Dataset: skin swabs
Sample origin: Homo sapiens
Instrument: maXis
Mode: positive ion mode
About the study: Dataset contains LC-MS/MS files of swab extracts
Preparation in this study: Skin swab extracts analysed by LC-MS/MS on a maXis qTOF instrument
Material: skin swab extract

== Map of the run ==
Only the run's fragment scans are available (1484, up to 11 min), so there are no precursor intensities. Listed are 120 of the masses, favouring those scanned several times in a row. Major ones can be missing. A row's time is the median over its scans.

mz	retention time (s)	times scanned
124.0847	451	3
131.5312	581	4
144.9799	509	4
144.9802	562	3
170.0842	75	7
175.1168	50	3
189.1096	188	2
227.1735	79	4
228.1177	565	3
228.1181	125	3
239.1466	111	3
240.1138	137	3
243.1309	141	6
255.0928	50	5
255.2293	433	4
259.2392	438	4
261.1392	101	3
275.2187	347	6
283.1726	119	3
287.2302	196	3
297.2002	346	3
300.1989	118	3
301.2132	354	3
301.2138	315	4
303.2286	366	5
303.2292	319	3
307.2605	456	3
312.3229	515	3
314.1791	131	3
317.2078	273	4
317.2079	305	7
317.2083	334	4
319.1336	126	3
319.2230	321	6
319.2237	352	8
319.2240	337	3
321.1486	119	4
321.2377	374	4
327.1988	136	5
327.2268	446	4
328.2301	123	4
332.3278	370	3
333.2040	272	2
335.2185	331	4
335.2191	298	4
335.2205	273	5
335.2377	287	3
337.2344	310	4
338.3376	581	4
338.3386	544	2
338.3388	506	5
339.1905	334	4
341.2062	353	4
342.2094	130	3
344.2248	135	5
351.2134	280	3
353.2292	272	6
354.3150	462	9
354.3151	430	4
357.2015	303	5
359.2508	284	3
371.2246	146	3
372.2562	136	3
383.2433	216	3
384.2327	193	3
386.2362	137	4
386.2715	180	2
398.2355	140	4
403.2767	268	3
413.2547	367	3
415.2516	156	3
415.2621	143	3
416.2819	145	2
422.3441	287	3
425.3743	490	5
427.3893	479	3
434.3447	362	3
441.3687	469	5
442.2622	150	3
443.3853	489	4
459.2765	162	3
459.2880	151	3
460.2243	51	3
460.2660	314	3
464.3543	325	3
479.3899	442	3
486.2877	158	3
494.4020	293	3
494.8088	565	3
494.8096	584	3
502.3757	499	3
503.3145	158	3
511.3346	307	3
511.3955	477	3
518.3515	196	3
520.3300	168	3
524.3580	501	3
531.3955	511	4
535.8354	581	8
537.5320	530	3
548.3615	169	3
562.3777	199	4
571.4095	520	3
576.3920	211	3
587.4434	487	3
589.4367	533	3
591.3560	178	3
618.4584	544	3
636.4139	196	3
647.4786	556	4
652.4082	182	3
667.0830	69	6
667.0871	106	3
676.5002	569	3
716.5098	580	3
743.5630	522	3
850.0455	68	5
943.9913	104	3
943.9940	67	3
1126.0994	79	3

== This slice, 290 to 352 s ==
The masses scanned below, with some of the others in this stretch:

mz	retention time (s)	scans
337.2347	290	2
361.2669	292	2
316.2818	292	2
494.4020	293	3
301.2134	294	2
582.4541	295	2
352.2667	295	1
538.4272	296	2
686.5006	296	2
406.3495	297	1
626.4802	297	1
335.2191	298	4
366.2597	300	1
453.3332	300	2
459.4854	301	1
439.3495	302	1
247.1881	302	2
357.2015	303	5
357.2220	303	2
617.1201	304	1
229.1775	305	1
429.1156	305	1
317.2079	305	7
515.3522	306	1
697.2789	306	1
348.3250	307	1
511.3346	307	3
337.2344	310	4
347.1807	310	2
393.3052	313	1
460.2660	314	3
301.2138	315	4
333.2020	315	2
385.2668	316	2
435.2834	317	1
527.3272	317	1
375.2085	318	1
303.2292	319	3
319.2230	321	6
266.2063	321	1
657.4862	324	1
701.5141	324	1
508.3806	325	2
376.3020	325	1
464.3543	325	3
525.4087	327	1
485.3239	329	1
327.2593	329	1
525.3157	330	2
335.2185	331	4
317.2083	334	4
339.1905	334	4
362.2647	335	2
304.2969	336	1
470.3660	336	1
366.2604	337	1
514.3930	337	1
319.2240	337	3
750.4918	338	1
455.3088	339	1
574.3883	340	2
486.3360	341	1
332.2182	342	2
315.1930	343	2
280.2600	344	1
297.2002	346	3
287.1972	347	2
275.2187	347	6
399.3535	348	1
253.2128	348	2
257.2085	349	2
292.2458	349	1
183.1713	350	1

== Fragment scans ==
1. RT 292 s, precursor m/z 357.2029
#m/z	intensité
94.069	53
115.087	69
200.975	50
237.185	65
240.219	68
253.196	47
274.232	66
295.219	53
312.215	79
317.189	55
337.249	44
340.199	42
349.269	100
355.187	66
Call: The ion is C20H30NaO4+. This ion alone may not settle the call.

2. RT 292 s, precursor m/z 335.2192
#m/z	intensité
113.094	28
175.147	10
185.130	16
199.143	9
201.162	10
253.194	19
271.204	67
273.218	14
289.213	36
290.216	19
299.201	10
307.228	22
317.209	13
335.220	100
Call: C20H31O4+; most likely C20H30O4 as [M+H]+. No structure assigned.
Ranked candidates for C20H30O4 [M+H]+: CC(C)C12CCC3(CCC4C(C)(C(=O)O)CCCC4(C)C3=O)C1O2 (6%); CC(C)C(=O)CCC1C(C=O)=CCC2C(C)(C(=O)O)CCCC12C (4%); something else (90%)
Peak formulas, by exact mass: m/z 113.094 C7H13O+; m/z 175.147 C13H19+ (loss of C7H12O4); m/z 201.162 C15H21+ (loss of C5H10O4); m/z 253.194 C19H25+; m/z 271.204 C19H27O+ (loss of CH2O2 + H2O); m/z 273.218 C19H29O+ (loss of CH2O3); m/z 289.213 C19H29O2+ (loss of CH2O2); m/z 299.201 C20H27O2+ (loss of 2 H2O); m/z 307.228 C19H31O3+ (loss of CO); m/z 317.209 C20H29O3+ (loss of H2O); m/z 335.220 C20H31O4+ (precursor)

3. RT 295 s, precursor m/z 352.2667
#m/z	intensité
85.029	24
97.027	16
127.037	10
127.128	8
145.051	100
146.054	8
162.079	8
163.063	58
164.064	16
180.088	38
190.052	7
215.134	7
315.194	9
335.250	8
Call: Low-mass fragments fit 85.029 C4H5O2+. No formula scored well. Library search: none.

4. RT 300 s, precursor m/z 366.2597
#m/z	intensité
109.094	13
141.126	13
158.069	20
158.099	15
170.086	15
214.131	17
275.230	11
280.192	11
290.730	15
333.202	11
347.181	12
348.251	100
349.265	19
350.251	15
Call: Neutral losses: H2O to 348.251. Ranked ion formulas (unconfirmed): C16H36N3O6+, score 0.15. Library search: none.

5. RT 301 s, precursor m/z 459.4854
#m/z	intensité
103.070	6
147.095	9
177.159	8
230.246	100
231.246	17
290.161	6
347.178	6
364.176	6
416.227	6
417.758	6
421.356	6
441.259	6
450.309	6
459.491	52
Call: Tentative composition C28H63N2O2+. A better scan would help confirm this.
Peak formulas, by exact mass: m/z 177.159 C8H21N2O2+; m/z 230.246 C14H32NO+; m/z 459.491 C28H63N2O2+ (precursor)

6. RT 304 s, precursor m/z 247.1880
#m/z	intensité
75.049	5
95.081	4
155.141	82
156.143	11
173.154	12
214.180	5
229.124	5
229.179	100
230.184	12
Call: Likely the lipid MG 10:0 (C13H26O4, [M+H]+). A better scan would help confirm this.
Peak formulas, by exact mass: m/z 155.141 C10H19O+ (loss of C3H8O3); m/z 173.154 C10H21O2+ (loss of C3H6O2); m/z 229.179 C13H25O3+ (loss of H2O)

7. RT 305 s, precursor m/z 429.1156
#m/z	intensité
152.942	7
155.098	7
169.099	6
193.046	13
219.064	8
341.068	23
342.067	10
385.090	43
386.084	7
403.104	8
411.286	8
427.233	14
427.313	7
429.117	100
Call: Tentative composition C20H22NaO9+.

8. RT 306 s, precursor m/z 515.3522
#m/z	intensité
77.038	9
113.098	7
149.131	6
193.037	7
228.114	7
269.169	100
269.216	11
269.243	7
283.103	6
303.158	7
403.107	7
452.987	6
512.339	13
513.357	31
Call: Elutes with scan 6, and together they fit one molecule, C13H26O4, as [M+H]+ there and [2M+Na]+ here. The ion is then C26H52NaO8+.
Peak formulas, by exact mass: m/z 113.098 C7H13O+; m/z 269.169 C13H26NaO4+

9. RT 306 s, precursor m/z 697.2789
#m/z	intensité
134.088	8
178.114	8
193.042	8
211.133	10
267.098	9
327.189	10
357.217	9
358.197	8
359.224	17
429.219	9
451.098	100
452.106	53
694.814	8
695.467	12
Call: No formula scored well. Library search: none.

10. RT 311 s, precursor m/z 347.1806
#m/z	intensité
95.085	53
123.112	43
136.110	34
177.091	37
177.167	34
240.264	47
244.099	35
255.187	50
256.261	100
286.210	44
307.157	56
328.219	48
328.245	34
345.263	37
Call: Tentative composition C20H27O5+. A better scan would help confirm this.

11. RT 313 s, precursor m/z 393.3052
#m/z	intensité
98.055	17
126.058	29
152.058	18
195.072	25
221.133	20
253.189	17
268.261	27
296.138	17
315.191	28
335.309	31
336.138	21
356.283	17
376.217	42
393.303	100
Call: Tentative composition C21H42N2NaO3+. This ion alone may not settle the call.

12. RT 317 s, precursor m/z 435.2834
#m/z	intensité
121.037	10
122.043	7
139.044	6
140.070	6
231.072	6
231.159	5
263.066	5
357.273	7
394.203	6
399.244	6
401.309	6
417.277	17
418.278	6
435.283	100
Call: Ranked ion formulas (unconfirmed): C24H39N2O5+, score 0.09. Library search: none.

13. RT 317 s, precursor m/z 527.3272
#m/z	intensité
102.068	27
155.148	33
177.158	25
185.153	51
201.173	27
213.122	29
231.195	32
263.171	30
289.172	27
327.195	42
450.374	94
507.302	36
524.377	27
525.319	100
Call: No formula scored well. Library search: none.

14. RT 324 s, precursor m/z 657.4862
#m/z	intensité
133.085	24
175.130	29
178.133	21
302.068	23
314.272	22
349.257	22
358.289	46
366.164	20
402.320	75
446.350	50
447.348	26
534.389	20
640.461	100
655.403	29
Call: Neutral losses: NH3 to 640.461. Ranked ion formulas (unconfirmed): C39H65N2O6+, score 0.12. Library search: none.

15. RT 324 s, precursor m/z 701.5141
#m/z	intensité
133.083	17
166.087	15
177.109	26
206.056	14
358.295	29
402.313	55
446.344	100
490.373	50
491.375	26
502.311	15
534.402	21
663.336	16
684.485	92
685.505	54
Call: Neutral losses: NH3 to 684.485. No formula scored well. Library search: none.

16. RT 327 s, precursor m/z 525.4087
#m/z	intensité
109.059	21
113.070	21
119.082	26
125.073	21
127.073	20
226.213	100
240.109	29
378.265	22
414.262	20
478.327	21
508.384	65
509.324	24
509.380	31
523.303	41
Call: Neutral losses: NH3 to 508.384. No formula scored well. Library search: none.

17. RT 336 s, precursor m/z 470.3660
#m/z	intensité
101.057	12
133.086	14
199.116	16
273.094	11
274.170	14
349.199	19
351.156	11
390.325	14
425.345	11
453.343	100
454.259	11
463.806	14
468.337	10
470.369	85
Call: Neutral losses: NH3 to 453.343, CH3NO to 425.345. No formula scored well. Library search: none.

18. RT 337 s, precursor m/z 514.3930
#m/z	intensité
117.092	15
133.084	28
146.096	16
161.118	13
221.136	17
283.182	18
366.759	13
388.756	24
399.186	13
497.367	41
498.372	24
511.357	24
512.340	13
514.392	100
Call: Tentative composition C25H56NO9+. A better scan would help confirm this.

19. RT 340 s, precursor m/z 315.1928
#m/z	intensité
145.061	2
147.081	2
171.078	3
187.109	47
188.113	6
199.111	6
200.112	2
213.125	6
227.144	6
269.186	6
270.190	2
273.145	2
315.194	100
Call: Neutral formula C20H26O3 ([M+H]+); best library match 1,4a-dimethyl-9-oxo-7-propan-2-yl-3,4,10,10a-tetrahydro-2H-phenanthrene-1-carboxylic acid, SMILES CC(C)c1ccc2c(c1)C(=O)CC1C(C)(C(=O)O)CCCC21C.
Peak formulas, by exact mass: m/z 147.081 C10H11O+ (loss of C10H16O2); m/z 187.109 C13H15O+ (loss of C7H12O2); m/z 199.111 C14H15O+ (loss of C6H12O2); m/z 213.125 C15H17O+ (loss of C5H10O2); m/z 227.144 C16H19O+ (loss of C4H8O2); m/z 273.145 C17H21O3+ (loss of C3H6); m/z 315.194 C20H27O3+ (precursor)

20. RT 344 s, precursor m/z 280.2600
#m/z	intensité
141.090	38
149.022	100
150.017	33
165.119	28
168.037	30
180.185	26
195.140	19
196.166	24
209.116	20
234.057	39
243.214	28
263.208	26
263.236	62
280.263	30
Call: Tentative composition C16H35NNaO+. This ion alone may not settle the call.

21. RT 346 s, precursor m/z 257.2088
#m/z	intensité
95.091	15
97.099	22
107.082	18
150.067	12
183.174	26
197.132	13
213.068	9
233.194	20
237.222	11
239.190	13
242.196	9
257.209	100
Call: Tentative composition C15H29O3+. A better scan would help confirm this.

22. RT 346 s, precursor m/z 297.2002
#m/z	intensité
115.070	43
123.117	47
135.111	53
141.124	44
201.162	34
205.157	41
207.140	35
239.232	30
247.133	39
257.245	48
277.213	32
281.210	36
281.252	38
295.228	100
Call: Tentative composition C15H30NaO4+. This ion alone may not settle the call.

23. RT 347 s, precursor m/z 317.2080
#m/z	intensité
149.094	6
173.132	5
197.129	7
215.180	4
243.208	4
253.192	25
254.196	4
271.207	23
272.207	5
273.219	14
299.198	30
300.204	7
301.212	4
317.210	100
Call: C20H29O3+; most likely C20H28O3 as [M+H]+. No structure assigned.
Peak formulas, by exact mass: m/z 149.094 C10H13O+ (loss of C10H16O2); m/z 173.132 C13H17+ (loss of C7H12O3); m/z 215.180 C16H23+ (loss of C4H6O3); m/z 243.208 C18H27+ (loss of C2H2O3); m/z 253.192 C19H25+ (loss of CH2O2 + H2O); m/z 271.207 C19H27O+ (loss of CH2O2); m/z 273.219 C19H29O+ (loss of CO2); m/z 299.198 C20H27O2+ (loss of H2O); m/z 317.210 C20H29O3+ (precursor)

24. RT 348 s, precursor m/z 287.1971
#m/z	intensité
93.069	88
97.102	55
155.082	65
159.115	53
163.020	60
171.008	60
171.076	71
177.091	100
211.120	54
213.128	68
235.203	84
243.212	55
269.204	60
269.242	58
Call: Tentative composition C19H27O2+. A better scan would help confirm this.

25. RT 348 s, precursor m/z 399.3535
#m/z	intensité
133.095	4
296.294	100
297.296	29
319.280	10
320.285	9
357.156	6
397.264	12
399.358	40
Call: C23H47N2O3+; most likely C23H46N2O3 as [M+H]+. No structure assigned. A better scan would help confirm this.
Ranked candidates for C23H46N2O3 [M+H]+: pendecamaine, CCCCCCCCCCCCCCCC(=O)NCCC[N+](C)(C)CC(=O)[O-] (40%); something else (60%)
Peak formulas, by exact mass: m/z 133.095 C5H13N2O2+; m/z 296.294 C19H38NO+ (loss of C4H9NO2); m/z 399.358 C23H47N2O3+ (precursor)

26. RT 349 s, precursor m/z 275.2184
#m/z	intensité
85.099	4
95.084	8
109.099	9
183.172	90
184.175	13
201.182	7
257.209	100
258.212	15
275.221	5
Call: Likely the lipid MG 12:0 (C15H30O4, [M+H]+).
Peak formulas, by exact mass: m/z 85.099 C6H13+ (loss of C9H18O4); m/z 95.084 C7H11+; m/z 183.172 C12H23O+ (loss of C3H8O3); m/z 257.209 C15H29O3+ (loss of H2O); m/z 275.221 C15H31O4+ (precursor)

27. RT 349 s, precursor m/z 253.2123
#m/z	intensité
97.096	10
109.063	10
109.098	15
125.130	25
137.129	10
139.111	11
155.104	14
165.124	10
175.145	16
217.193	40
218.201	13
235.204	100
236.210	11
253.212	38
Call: Neutral losses: H2O to 235.204. Ranked ion formulas (unconfirmed): C14H30NaO2+, score 0.13. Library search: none.

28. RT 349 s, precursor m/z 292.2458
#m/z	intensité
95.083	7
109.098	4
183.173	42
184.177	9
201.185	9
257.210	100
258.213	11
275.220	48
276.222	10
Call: Elutes with scan 26, and the two masses fit one molecule, C15H30O4, as [M+H]+ there and [M+NH4]+ here. Likely the lipid MG 12:0 (C15H30O4, [M+NH4]+).
Peak formulas, by exact mass: m/z 183.173 C12H23O+; m/z 201.185 C12H25O2+ (loss of C3H9NO2); m/z 257.210 C15H29O3+ (loss of H2O + NH3); m/z 275.220 C15H31O4+ (loss of NH3)

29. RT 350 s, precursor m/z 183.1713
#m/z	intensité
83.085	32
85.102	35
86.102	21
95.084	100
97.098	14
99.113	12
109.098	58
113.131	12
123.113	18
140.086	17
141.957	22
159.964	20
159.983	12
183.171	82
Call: Low-mass fragments fit 113.131 C8H17+. No formula scored well. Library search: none.

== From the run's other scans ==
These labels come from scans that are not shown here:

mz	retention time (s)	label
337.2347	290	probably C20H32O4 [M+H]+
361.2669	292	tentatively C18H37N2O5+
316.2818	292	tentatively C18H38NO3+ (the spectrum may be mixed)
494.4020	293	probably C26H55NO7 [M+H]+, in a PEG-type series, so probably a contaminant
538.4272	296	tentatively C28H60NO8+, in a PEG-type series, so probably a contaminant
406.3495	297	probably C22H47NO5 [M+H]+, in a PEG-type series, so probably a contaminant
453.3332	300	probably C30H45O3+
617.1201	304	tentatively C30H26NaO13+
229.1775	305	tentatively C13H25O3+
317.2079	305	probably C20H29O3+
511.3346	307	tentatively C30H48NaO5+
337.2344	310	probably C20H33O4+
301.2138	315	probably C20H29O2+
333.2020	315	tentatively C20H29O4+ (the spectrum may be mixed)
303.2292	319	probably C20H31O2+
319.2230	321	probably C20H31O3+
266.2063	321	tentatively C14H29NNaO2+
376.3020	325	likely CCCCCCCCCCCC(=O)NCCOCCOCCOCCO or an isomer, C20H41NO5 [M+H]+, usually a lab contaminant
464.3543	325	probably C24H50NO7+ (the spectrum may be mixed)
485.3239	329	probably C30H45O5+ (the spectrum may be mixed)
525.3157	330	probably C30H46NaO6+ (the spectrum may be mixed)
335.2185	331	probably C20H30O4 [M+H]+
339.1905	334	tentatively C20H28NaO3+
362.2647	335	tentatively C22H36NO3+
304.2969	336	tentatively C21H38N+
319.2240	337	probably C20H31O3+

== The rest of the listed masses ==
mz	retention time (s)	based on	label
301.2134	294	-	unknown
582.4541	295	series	probably an ethoxylated polymer, in a series with steps of C2H4O
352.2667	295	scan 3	unknown
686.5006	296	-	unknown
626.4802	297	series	probably an ethoxylated polymer, in a series with steps of C2H4O
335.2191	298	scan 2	probably C20H30O4 [M+H]+
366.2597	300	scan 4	unknown
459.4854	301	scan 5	tentatively C28H63N2O2+
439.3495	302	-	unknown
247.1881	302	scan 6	likely MG 10:0, C13H26O4 [M+H]+
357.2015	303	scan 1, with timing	probably [M+Na]+ of the molecule that gives 335.2191 (C20H30O4)
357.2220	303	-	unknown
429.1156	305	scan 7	tentatively C20H22NaO9+
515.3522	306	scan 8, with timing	probably [2M+Na]+ of the molecule that gives 247.1881 (likely MG 10:0)
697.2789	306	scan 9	unknown
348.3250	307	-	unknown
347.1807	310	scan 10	tentatively C20H27O5+
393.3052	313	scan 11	tentatively C21H42N2NaO3+
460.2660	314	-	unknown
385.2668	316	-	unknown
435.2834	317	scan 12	unknown
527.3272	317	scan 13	unknown
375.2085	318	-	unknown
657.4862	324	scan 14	unknown
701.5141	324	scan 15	unknown
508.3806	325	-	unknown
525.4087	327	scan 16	unknown
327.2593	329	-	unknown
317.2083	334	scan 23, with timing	probably [M+H-H2O]+ of the molecule that gives 335.2185 (C20H30O4)
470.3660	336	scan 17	unknown
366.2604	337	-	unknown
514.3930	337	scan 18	tentatively C25H56NO9+
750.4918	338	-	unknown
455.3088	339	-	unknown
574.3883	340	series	probably an ethoxylated polymer, in a series with steps of C2H4O
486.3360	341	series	probably an ethoxylated polymer, in a series with steps of C2H4O
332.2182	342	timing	probably [M+NH4]+ of the molecule that gives 315.1930 (C20H26O3)
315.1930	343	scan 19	putatively 1,4a-dimethyl-9-oxo-7-propan-2-yl-3,4,10,10a-tetrahydro-2H-phenanthrene-1-carboxylic acid, C20H26O3 [M+H]+
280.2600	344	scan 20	tentatively C16H35NNaO+
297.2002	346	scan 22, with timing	probably [M+Na]+ of the molecule that gives 275.2187 (likely MG 12:0)
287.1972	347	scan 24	tentatively C19H27O2+
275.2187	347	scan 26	likely MG 12:0, C15H30O4 [M+H]+
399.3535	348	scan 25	probably C23H46N2O3 [M+H]+
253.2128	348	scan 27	unknown
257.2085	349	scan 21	tentatively C15H29O3+
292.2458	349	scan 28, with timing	probably [M+NH4]+ of the molecule that gives 275.2187 (likely MG 12:0)
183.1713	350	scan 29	unknown

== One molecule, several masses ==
- At 298 s, 2 masses probably come from one molecule, C20H30O4: 335.2191 [M+H]+ and 357.2015 [M+Na]+.
- At 302 s, 2 masses probably come from one molecule, likely MG 10:0 (C13H26O4): 247.1881 [M+H]+ and 515.3522 [2M+Na]+.
- At 331 s, 2 masses probably come from one molecule, C20H30O4: 335.2185 [M+H]+ and 317.2083 [M+H-H2O]+.
- At 343 s, 2 masses probably come from one molecule, putatively 1,4a-dimethyl-9-oxo-7-propan-2-yl-3,4,10,10a-tetrahydro-2H-phenanthrene-1-carboxylic acid (C20H26O3): 315.1930 [M+H]+ and 332.2182 [M+NH4]+.
- At 347 s, 3 masses probably come from one molecule, likely MG 12:0 (C15H30O4): 275.2187 [M+H]+, 297.2002 [M+Na]+ and 292.2458 [M+NH4]+.